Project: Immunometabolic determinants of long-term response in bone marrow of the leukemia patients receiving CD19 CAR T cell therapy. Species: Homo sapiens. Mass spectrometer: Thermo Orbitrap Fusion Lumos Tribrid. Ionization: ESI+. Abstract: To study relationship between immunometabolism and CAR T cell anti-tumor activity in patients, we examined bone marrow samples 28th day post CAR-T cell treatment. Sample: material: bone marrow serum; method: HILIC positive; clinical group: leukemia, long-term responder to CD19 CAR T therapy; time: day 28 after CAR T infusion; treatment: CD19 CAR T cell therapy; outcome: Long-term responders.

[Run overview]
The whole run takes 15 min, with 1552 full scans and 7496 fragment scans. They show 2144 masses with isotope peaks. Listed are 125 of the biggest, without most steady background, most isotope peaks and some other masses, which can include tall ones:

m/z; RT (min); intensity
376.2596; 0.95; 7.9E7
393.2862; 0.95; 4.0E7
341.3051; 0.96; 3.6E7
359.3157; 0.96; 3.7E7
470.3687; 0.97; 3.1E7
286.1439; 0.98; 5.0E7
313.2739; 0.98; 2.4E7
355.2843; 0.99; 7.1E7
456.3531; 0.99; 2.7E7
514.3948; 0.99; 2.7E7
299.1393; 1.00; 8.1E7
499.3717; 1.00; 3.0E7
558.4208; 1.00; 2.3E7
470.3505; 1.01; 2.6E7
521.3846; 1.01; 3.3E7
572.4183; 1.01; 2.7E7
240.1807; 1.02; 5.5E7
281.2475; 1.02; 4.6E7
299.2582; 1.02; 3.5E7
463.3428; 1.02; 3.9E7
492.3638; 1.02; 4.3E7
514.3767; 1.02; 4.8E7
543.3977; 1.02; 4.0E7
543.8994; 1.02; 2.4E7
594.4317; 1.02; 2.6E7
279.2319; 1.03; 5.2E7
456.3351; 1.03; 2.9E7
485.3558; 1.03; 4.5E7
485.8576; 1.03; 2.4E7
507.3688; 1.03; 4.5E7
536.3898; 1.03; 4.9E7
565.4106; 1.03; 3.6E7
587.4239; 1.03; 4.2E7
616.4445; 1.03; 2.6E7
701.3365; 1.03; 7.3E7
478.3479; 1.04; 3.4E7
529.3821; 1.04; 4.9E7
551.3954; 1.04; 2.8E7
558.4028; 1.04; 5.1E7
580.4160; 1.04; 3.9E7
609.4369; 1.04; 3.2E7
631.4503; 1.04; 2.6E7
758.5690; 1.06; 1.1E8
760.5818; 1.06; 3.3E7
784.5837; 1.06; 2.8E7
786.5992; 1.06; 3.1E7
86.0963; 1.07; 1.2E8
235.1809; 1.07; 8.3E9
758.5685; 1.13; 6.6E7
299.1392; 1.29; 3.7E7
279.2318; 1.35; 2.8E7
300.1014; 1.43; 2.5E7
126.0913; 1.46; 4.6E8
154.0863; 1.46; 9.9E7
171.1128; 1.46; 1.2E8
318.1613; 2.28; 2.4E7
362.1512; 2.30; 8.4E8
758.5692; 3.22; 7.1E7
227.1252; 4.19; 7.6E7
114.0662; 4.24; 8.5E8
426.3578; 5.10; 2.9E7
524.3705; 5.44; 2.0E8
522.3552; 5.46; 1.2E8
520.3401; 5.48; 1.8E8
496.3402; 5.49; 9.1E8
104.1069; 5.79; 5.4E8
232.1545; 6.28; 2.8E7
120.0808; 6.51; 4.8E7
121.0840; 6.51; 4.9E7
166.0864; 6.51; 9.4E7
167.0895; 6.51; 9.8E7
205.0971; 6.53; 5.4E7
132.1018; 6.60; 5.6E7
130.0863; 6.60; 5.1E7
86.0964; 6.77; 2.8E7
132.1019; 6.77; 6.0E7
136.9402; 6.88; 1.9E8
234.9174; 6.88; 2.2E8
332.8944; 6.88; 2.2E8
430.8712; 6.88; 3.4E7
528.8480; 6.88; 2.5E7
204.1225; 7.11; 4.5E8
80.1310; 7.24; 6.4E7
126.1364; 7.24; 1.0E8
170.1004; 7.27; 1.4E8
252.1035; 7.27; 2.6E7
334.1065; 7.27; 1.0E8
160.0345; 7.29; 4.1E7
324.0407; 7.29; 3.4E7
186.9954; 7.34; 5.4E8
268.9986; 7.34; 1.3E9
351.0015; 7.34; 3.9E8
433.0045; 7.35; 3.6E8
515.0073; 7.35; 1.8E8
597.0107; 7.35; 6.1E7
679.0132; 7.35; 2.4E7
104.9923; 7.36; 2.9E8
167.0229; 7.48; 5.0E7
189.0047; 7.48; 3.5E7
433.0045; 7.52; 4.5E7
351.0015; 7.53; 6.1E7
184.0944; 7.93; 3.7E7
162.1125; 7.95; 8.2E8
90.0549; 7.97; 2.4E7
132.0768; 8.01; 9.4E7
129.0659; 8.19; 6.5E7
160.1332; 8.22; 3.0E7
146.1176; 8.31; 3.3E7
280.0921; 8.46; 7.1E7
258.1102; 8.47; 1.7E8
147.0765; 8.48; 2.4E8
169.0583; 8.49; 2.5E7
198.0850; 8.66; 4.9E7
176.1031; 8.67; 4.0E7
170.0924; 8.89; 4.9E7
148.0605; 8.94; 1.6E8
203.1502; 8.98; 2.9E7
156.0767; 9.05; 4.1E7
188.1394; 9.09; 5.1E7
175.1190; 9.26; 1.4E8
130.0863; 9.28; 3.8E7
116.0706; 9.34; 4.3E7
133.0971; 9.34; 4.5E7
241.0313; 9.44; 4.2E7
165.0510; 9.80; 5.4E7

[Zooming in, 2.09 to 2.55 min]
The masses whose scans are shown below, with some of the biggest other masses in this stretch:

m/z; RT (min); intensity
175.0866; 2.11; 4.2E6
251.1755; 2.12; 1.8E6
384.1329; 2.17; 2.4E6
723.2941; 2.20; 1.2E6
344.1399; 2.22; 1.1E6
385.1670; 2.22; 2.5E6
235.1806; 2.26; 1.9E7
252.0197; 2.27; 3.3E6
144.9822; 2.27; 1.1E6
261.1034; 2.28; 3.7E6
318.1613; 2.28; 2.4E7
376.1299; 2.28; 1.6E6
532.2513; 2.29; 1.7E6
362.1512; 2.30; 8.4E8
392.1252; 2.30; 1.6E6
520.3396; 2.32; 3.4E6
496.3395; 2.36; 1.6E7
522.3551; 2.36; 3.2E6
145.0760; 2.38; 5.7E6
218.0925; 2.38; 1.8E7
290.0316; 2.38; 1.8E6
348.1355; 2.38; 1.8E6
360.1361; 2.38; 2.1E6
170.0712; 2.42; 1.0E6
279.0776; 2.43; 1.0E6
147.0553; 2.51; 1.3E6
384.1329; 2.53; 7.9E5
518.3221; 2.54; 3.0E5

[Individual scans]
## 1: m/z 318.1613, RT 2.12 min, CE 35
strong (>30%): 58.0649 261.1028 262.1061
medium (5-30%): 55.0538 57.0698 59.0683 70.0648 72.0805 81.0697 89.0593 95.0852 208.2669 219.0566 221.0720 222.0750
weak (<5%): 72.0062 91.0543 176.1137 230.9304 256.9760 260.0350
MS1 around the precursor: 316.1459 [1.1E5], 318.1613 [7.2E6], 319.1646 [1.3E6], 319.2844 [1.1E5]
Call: Best ion formula, uncertain: C17H21FN3O2+. May be an in-source fragment. (p = 0.54).
Annotated peaks:
55.0538 C4H7+
57.0698 C4H9+
58.0649 C3H8N+
70.0648 C4H8N+
72.0805 C4H10N+
81.0697 C6H9+
95.0852 C7H11+
219.0566 C11H8FN2O2+ loss of C6H13N
221.0720 C11H10FN2O2+ loss of C6H11N
261.1028 C14H14FN2O2+ loss of C3H7N

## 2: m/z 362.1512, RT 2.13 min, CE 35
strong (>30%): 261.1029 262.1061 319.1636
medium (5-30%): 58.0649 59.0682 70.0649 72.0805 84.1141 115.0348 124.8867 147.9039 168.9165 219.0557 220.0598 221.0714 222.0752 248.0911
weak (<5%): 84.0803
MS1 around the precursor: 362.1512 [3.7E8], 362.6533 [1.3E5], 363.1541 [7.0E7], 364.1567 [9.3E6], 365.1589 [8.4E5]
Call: Tentatively Levofloxacin, CC1COc2c(N3CCN(C)CC3)c(F)cc3c(=O)c(C(=O)O)cn1c23 (C18H20FN3O4, [M+H]+). (p = 0.56).
Annotated peaks:
58.0649 C3H8N+
70.0649 C4H8N+
72.0805 C4H10N+
84.0803 C5H10N+
219.0557 C11H8FN2O2+ loss of C7H13NO2
220.0598 C11H10NO4+ loss of C7H11FN2
221.0714 C11H10FN2O2+ loss of C7H11NO2
222.0752 C11H12NO4+ loss of C7H9FN2
248.0911 C13H14NO4+ loss of C5H7FN2
261.1029 C14H14FN2O2+ loss of C4H7NO2
262.1061 C14H16NO4+ loss of C4H5FN2
Structure candidates for C18H20FN3O4 [M+H]+, most likely first:
Levofloxacin, CC1COc2c(N3CCN(C)CC3)c(F)cc3c(=O)c(C(=O)O)cn1c23, p=0.56
CC1COc2c(N3CCN(C)CC3)c(F)cn3c(=O)c(C(=O)O)cc1c23, p=0.03
none of these, p=0.41

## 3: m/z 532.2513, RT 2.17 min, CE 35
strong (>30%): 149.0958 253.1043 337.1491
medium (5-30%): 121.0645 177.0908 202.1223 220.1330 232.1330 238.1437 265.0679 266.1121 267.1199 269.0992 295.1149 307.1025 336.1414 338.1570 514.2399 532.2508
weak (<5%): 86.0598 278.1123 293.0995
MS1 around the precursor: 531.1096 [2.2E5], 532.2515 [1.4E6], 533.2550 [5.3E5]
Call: Formula candidates: C26H39NNaO9+, score 0.74. The first would be C26H39NO9 as [M+Na]+. Assuming C26H39NNaO9+: assigned product ions: 514.2399 C26H37NNaO8+, 338.1570 C15H25NNaO6+, 337.1491 C14H25O9+, 336.1414 C15H23NNaO6+, 295.1149 C13H20NaO6+, 269.0992 C11H18NaO6+, 267.1199 C12H20NaO5+, 265.0679 C11H14NaO6+, 253.1043 C11H18NaO5+, 238.1437 C13H20NO3+, 232.1330 C14H18NO2+, 220.1330 C13H18NO2+, 202.1223 C13H16NO+, 177.0908 C11H13O2+, 149.0958 C10H13O+, 121.0645 C8H9O+, 86.0598 C4H8NO+. Precursor loses H2O to 514.2399.

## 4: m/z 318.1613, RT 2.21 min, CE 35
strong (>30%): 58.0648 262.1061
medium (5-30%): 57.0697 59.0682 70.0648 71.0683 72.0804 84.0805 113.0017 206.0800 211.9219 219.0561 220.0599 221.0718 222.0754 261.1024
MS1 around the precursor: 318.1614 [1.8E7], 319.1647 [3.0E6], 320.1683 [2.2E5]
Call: Best ion formula, uncertain: C17H21FN3O2+. May be an in-source fragment. (p = 0.54).
Annotated peaks:
57.0697 C4H9+
58.0648 C3H8N+
70.0648 C4H8N+
72.0804 C4H10N+
84.0805 C5H10N+
219.0561 C11H8FN2O2+ loss of C6H13N
221.0718 C11H10FN2O2+ loss of C6H11N
261.1024 C14H14FN2O2+ loss of C3H7N

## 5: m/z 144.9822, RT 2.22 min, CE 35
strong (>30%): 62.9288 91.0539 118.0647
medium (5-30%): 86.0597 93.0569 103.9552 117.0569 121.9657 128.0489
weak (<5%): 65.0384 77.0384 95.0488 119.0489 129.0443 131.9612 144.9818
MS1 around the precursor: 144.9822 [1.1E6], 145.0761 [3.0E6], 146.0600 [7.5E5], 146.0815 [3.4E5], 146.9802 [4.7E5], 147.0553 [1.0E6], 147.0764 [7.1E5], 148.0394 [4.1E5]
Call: Not annotated. The spectrum may be mixed.

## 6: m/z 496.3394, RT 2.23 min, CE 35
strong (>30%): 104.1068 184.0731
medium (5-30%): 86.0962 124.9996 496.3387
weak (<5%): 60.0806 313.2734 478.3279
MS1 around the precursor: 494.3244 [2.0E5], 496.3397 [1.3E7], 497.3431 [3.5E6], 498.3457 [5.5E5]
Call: Level 3: LPC 16:0 | C24H50NO7P | [M+H]+. Branching and the place of the chain on the backbone are not determined.
Annotated peaks:
86.0962 C5H12N+
104.1068 C5H14NO+
124.9996 C2H6O4P+
184.0731 C5H15NO4P+
496.3387 C24H51NO7P+ precursor

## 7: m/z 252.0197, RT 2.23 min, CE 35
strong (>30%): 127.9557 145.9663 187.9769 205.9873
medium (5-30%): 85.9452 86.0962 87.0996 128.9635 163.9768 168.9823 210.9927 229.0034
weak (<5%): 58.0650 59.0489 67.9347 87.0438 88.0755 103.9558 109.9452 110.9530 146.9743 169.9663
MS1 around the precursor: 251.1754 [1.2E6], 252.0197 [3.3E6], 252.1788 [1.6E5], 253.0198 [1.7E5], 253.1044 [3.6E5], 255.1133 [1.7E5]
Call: Reads as inorganic or metal-containing ion. (p = 0.80)

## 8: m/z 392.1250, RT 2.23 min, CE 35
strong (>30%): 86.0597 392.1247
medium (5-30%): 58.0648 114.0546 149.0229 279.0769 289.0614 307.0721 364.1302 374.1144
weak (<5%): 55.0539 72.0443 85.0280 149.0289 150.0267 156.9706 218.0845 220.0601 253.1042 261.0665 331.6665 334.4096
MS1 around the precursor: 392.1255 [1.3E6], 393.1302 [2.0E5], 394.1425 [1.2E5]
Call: Tentatively CC1COc2c(N(C=O)CCN(C)C=O)c(F)cc3c(=O)c(C(=O)O)cn1c23 (C18H18FN3O6, [M+H]+). (p = 0.57).
Annotated peaks:
58.0648 C3H8N+
86.0597 C4H8NO+
114.0546 C5H8NO2+
149.0229 C8H5O3+
261.0665 C13H10FN2O3+ loss of C5H9NO3
279.0769 C13H12FN2O4+ loss of C5H7NO2
289.0614 C14H10FN2O4+ loss of C4H9NO2
307.0721 C14H12FN2O5+ loss of C4H7NO
364.1302 C17H19FN3O5+ loss of CO
374.1144 C18H17FN3O5+ loss of H2O
392.1247 C18H19FN3O6+ precursor
Structure candidates for C18H18FN3O6 [M+H]+, most likely first:
CC1COc2c(N(C=O)CCN(C)C=O)c(F)cc3c(=O)c(C(=O)O)cn1c23, p=0.57
none of these, p=0.43

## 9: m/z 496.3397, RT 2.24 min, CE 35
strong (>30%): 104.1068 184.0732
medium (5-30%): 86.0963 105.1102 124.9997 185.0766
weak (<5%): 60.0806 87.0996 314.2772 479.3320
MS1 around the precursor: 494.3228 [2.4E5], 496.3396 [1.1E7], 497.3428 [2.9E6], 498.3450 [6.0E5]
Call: lysophosphatidylcholine; LPC 16:0; C24H50NO7P; [M+H]+.
Annotated peaks:
60.0806 C3H10N+
86.0963 C5H12N+
104.1068 C5H14NO+
124.9997 C2H6O4P+
184.0732 C5H15NO4P+

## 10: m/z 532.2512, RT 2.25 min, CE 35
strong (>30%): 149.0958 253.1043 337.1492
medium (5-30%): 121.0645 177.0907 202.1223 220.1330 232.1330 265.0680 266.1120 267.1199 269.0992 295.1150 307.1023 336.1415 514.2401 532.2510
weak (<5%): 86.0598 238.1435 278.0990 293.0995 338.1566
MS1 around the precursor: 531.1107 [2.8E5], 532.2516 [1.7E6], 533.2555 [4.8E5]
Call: Formula candidates: C26H39NNaO9+, score 0.73. The first would be C26H39NO9 as [M+Na]+. Assuming C26H39NNaO9+: fragment formulas: 514.2401 C26H37NNaO8+, 338.1566 C15H25NNaO6+, 337.1492 C14H25O9+, 336.1415 C15H23NNaO6+, 295.1150 C13H20NaO6+, 278.0990 C12H17NNaO5+, 269.0992 C11H18NaO6+, 267.1199 C12H20NaO5+, 265.0680 C11H14NaO6+, 253.1043 C11H18NaO5+, 238.1435 C13H20NO3+, 232.1330 C14H18NO2+, 220.1330 C13H18NO2+, 202.1223 C13H16NO+, 177.0907 C11H13O2+, 149.0958 C10H13O+, 121.0645 C8H9O+, 86.0598 C4H8NO+.

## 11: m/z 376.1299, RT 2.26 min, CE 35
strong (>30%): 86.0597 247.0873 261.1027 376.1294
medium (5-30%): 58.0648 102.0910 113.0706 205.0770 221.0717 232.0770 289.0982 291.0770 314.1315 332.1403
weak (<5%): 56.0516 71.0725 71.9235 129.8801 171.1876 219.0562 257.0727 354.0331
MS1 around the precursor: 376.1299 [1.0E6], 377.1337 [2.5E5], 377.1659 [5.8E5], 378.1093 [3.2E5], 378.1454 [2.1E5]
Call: Formula candidates: C16H21F3N3O2S+, score 0.88. The first would be C16H20F3N3O2S as [M+H]+. Assuming C16H21F3N3O2S+: fragments: 314.1315 C14H21FN3O2S+, 291.0770 C12H14F3N2OS+, 261.1027 C14H14FN2O2+, 247.0873 C13H12FN2O2+, 221.0717 C11H10FN2O2+, 219.0562 C11H8FN2O2+, 113.0706 C5H9N2O+, 102.0910 C5H12NO+, 86.0597 C4H8NO+, 58.0648 C3H8N+.

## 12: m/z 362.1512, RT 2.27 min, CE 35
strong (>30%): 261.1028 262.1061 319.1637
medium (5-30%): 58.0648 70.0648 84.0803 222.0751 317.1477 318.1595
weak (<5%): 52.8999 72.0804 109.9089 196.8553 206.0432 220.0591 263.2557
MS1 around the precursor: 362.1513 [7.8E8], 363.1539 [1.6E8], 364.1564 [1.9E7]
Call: Tentatively Levofloxacin, CC1COc2c(N3CCN(C)CC3)c(F)cc3c(=O)c(C(=O)O)cn1c23 (C18H20FN3O4, [M+H]+). (p = 0.56). Likely class: Quinolines and derivatives.
Annotated peaks:
58.0648 C3H8N+
70.0648 C4H8N+
72.0804 C4H10N+
84.0803 C5H10N+
206.0432 C10H8NO4+ loss of C8H13FN2
220.0591 C11H10NO4+ loss of C7H11FN2
222.0751 C11H12NO4+ loss of C7H9FN2
261.1028 C14H14FN2O2+ loss of C4H7NO2
262.1061 C14H16NO4+ loss of C4H5FN2
317.1477 C17H21N2O4+ loss of CFN
318.1595 C17H21FN3O2+ loss of CO2
Structure candidates for C18H20FN3O4 [M+H]+, most likely first:
Levofloxacin, CC1COc2c(N3CCN(C)CC3)c(F)cc3c(=O)c(C(=O)O)cn1c23, p=0.56
CC1COc2c(N3CCN(C)CC3)c(F)cn3c(=O)c(C(=O)O)cc1c23, p=0.03
none of these, p=0.41

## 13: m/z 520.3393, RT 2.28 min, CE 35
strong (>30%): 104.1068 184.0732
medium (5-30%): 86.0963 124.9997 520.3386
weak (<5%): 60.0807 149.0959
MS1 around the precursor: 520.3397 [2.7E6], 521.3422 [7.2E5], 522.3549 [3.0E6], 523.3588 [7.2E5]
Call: lysophosphatidylcholine; LPC 18:2; C26H50NO7P; [M+H]+. The chain is known only by its carbons and double bonds.
Annotated peaks:
86.0963 C5H12N+
104.1068 C5H14NO+
124.9997 C2H6O4P+
184.0732 C5H15NO4P+
520.3386 C26H51NO7P+ precursor

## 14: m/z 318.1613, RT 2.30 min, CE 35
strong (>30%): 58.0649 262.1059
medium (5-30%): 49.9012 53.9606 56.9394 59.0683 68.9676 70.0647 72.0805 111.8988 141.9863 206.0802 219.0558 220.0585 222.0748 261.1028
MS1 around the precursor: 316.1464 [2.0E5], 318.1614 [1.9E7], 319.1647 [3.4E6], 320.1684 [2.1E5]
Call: The ion is C17H21FN3O2+. May be an in-source fragment. Much of the strong signal is not assigned to this ion.

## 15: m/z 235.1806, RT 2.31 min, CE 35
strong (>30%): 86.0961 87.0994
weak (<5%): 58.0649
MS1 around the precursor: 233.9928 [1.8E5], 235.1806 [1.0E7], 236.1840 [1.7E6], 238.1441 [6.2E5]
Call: C14H23N2O+; most likely C14H22N2O as [M+H]+. No structure assigned. (p = 0.99). Likely class: Benzene and substituted derivatives.
Annotated peaks:
58.0649 C3H8N+ loss of C11H15NO
86.0961 C5H12N+ loss of C9H11NO

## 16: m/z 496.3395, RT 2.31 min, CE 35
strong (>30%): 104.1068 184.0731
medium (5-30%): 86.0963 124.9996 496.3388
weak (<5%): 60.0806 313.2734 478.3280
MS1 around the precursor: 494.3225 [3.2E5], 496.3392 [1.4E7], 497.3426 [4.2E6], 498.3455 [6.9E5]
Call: Lipid: LPC 16:0 (C24H50NO7P, [M+H]+). The spectrum gives chain length, not branching or attachment site.
Annotated peaks:
86.0963 C5H12N+
104.1068 C5H14NO+
124.9996 C2H6O4P+
184.0731 C5H15NO4P+
496.3388 C24H51NO7P+ precursor

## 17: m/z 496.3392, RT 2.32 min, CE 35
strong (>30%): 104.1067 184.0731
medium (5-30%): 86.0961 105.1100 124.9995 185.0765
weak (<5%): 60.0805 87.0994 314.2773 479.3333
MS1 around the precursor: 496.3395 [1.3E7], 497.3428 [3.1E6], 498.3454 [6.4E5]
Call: lysophosphatidylcholine; LPC 16:0; C24H50NO7P; [M+H]+. The spectrum gives chain length, not branching or attachment site.
Annotated peaks:
60.0805 C3H10N+
86.0961 C5H12N+
104.1067 C5H14NO+
124.9995 C2H6O4P+
184.0731 C5H15NO4P+

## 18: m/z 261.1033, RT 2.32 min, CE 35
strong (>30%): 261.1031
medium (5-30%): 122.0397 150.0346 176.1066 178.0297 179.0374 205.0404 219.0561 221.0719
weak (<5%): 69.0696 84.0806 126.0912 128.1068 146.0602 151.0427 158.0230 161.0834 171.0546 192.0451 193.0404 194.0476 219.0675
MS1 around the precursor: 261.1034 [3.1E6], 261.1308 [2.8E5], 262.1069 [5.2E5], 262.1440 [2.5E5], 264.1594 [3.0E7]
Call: Elutes with scan 2, whose fragments include this mass, so it may be a piece formed before the scan. Without that clue: The ion is C14H14FN2O2+. May be an in-source fragment. (p = 0.98).
Annotated peaks:
69.0696 C5H9+ loss of C9H5FN2O2
84.0806 C5H10N+ loss of C9H4FNO2
122.0397 C7H5FN+ loss of C7H9NO2
150.0346 C8H5FNO+ loss of C6H9NO
151.0427 C8H6FNO+•
171.0546 C10H7N2O+ loss of C4H7FO
176.1066 C11H14NO+ loss of C3FNO
178.0297 C9H5FNO2+ loss of C5H9N
179.0374 C9H6FNO2+•
192.0451 C10H7FNO2+ loss of C4H7N
193.0404 C9H6FN2O2+ loss of C5H8
205.0404 C10H6FN2O2+ loss of C4H8
219.0561 C11H8FN2O2+ loss of C3H6
219.0675 C12H10FNO2+•
221.0719 C11H10FN2O2+ loss of C3H4
261.1031 C14H14FN2O2+ precursor

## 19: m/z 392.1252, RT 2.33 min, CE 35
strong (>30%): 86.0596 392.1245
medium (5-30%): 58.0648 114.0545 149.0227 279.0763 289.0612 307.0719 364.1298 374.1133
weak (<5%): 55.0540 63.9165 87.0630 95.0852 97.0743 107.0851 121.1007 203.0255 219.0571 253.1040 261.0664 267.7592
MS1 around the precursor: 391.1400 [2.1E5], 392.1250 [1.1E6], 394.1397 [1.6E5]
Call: Tentatively CC1COc2c(N(C=O)CCN(C)C=O)c(F)cc3c(=O)c(C(=O)O)cn1c23 (C18H18FN3O6, [M+H]+). (p = 0.58).
Annotated peaks:
58.0648 C3H8N+
86.0596 C4H8NO+
114.0545 C5H8NO2+
149.0227 C8H5O3+
261.0664 C13H10FN2O3+ loss of C5H9NO3
289.0612 C14H10FN2O4+ loss of C4H9NO2
307.0719 C14H12FN2O5+ loss of C4H7NO
364.1298 C17H19FN3O5+ loss of CO
374.1133 C18H17FN3O5+ loss of H2O
392.1245 C18H19FN3O6+ precursor
Structure candidates for C18H18FN3O6 [M+H]+, most likely first:
CC1COc2c(N(C=O)CCN(C)C=O)c(F)cc3c(=O)c(C(=O)O)cn1c23, p=0.58
none of these, p=0.42

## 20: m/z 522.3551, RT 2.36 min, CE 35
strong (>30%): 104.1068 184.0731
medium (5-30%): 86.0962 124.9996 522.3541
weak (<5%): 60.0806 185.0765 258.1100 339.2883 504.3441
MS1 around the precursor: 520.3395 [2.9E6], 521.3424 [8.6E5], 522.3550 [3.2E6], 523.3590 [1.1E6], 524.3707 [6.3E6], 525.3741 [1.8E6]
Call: [M+H]+ of LPC 18:1, C26H52NO7P (rule-based lipid annotation). The chain is known only by its carbons and double bonds.
Annotated peaks:
60.0806 C3H10N+
86.0962 C5H12N+
104.1068 C5H14NO+
124.9996 C2H6O4P+
184.0731 C5H15NO4P+
522.3541 C26H53NO7P+ precursor

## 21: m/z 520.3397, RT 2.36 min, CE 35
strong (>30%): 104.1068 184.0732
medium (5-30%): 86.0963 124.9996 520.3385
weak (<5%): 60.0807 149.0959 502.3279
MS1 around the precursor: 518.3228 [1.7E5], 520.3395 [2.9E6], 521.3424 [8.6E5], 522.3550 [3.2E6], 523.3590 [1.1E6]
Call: lysophosphatidylcholine; LPC 18:2; C26H50NO7P; [M+H]+.
Annotated peaks:
86.0963 C5H12N+
104.1068 C5H14NO+
124.9996 C2H6O4P+
184.0732 C5H15NO4P+
520.3385 C26H51NO7P+ precursor

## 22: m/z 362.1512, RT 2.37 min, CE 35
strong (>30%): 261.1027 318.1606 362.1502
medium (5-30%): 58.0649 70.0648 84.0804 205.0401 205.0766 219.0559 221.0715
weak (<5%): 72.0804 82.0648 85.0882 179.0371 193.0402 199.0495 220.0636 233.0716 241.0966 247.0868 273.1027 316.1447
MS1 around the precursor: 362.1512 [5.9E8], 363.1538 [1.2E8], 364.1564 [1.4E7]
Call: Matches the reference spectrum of Levofloxacin. Formula C18H20FN3O4, ion [M+H]+, structure CC1COc2c(N3CCN(C)CC3)c(F)cc3c(=O)c(C(=O)O)cn1c23. Regioisomers cannot be ruled out by MS2.
Annotated peaks:
58.0649 C3H8N+
70.0648 C4H8N+
72.0804 C4H10N+
82.0648 C5H8N+
84.0804 C5H10N+
193.0402 C9H6FN2O2+ loss of C9H15NO2
199.0495 C11H7N2O2+ loss of C7H14FNO2
205.0401 C10H6FN2O2+ loss of C8H15NO2
205.0766 C11H10FN2O+ loss of C7H11NO3
219.0559 C11H8FN2O2+ loss of C7H13NO2
221.0715 C11H10FN2O2+ loss of C7H11NO2
233.0716 C12H10FN2O2+ loss of C6H11NO2
247.0868 C13H12FN2O2+ loss of C5H9NO2
261.1027 C14H14FN2O2+ loss of C4H7NO2
273.1027 C15H14FN2O2+ loss of C3H7NO2
316.1447 C17H19FN3O2+ loss of CH2O2
318.1606 C17H21FN3O2+ loss of CO2
362.1502 C18H21FN3O4+ precursor

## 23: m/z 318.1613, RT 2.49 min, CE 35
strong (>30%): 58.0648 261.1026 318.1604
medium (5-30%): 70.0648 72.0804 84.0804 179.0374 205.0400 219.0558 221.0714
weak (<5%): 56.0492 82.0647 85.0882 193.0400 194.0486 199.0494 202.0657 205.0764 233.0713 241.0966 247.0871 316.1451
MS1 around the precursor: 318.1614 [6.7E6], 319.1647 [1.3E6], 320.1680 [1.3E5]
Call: Appears at about the same time as scan 22, which has this ion among its fragments, so it may be a piece formed before the scan. From this scan alone: The ion is C17H21FN3O2+. (p = 0.99). Likely class: Quinolines and derivatives. May be an in-source fragment.
Annotated peaks:
58.0648 C3H8N+
70.0648 C4H8N+
72.0804 C4H10N+
84.0804 C5H10N+
205.0400 C10H6FN2O2+ loss of C7H15N
205.0764 C11H10FN2O+ loss of C6H11NO
219.0558 C11H8FN2O2+ loss of C6H13N
221.0714 C11H10FN2O2+ loss of C6H11N
233.0713 C12H10FN2O2+ loss of C5H11N
247.0871 C13H12FN2O2+ loss of C4H9N
261.1026 C14H14FN2O2+ loss of C3H7N
318.1604 C17H21FN3O2+ precursor

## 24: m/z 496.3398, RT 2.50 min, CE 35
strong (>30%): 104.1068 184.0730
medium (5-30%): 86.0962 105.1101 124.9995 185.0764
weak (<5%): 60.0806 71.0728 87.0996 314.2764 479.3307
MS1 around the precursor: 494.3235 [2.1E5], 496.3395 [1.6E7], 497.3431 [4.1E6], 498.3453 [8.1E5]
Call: LPC 16:0, C24H50NO7P, [M+H]+; lysophosphatidylcholine by its class-specific fragments.
Annotated peaks:
60.0806 C3H10N+
86.0962 C5H12N+
104.1068 C5H14NO+
124.9995 C2H6O4P+
184.0730 C5H15NO4P+

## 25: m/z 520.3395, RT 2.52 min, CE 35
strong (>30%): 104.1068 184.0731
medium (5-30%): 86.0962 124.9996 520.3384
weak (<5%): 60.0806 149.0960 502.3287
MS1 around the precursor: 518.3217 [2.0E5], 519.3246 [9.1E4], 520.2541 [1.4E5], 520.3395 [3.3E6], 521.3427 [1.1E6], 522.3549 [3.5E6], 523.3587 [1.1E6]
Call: LPC 18:2, C26H50NO7P, [M+H]+; lysophosphatidylcholine by its class-specific fragments.
Annotated peaks:
86.0962 C5H12N+
104.1068 C5H14NO+
124.9996 C2H6O4P+
184.0731 C5H15NO4P+
520.3384 C26H51NO7P+ precursor

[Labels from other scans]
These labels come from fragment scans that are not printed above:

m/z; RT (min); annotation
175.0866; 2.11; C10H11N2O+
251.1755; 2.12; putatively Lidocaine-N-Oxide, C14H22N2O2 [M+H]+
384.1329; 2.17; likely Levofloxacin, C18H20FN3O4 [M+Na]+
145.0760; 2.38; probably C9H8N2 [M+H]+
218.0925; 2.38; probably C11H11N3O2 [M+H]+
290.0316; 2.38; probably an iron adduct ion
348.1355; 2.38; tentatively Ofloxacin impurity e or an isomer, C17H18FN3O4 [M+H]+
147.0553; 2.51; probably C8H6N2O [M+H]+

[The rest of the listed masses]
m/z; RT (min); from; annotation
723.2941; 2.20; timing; probably [2M+H]+ of the molecule that gives 384.1329 (likely Levofloxacin)
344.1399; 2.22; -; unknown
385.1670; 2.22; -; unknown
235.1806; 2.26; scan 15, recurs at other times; probably C14H22N2O [M+H]+ (perhaps background, or a peak's tail)
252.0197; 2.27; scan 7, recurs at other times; probably an inorganic or metal-containing ion (perhaps background, or a peak's tail)
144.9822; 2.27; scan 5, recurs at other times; unknown (perhaps background, or a peak's tail)
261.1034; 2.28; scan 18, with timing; C14H14FN2O2+, probably an in-source fragment of the molecule that gives 362.1512 (putatively Levofloxacin)
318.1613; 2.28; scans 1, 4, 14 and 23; tentatively C17H21FN3O2+
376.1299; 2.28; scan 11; unknown
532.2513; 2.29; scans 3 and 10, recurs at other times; unknown (perhaps background, or a peak's tail)
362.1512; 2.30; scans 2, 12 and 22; putatively Levofloxacin, C18H20FN3O4 [M+H]+
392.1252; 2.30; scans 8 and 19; tentatively CC1COc2c(N(C=O)CCN(C)C=O)c(F)cc3c(=O)c(C(=O)O)cn1c23, C18H18FN3O6 [M+H]+
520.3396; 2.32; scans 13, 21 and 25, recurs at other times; LPC 18:2, C26H50NO7P [M+H]+ (perhaps background, or a peak's tail)
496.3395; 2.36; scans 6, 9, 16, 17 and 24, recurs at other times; LPC 16:0, C24H50NO7P [M+H]+ (perhaps background, or a peak's tail)
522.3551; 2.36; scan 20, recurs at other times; LPC 18:1, C26H52NO7P [M+H]+ (perhaps background, or a peak's tail)
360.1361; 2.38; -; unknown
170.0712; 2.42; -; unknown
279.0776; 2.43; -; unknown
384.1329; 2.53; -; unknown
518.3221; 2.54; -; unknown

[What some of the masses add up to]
- At 2.17 min, 2 masses probably come from one molecule, likely Levofloxacin (C18H20FN3O4): 384.1329 [M+Na]+ and 723.2941 [2M+H]+.
- At 2.30 min, 2 masses probably come from one molecule, putatively Levofloxacin (C18H20FN3O4): 362.1512 [M+H]+ and 261.1034 fragment.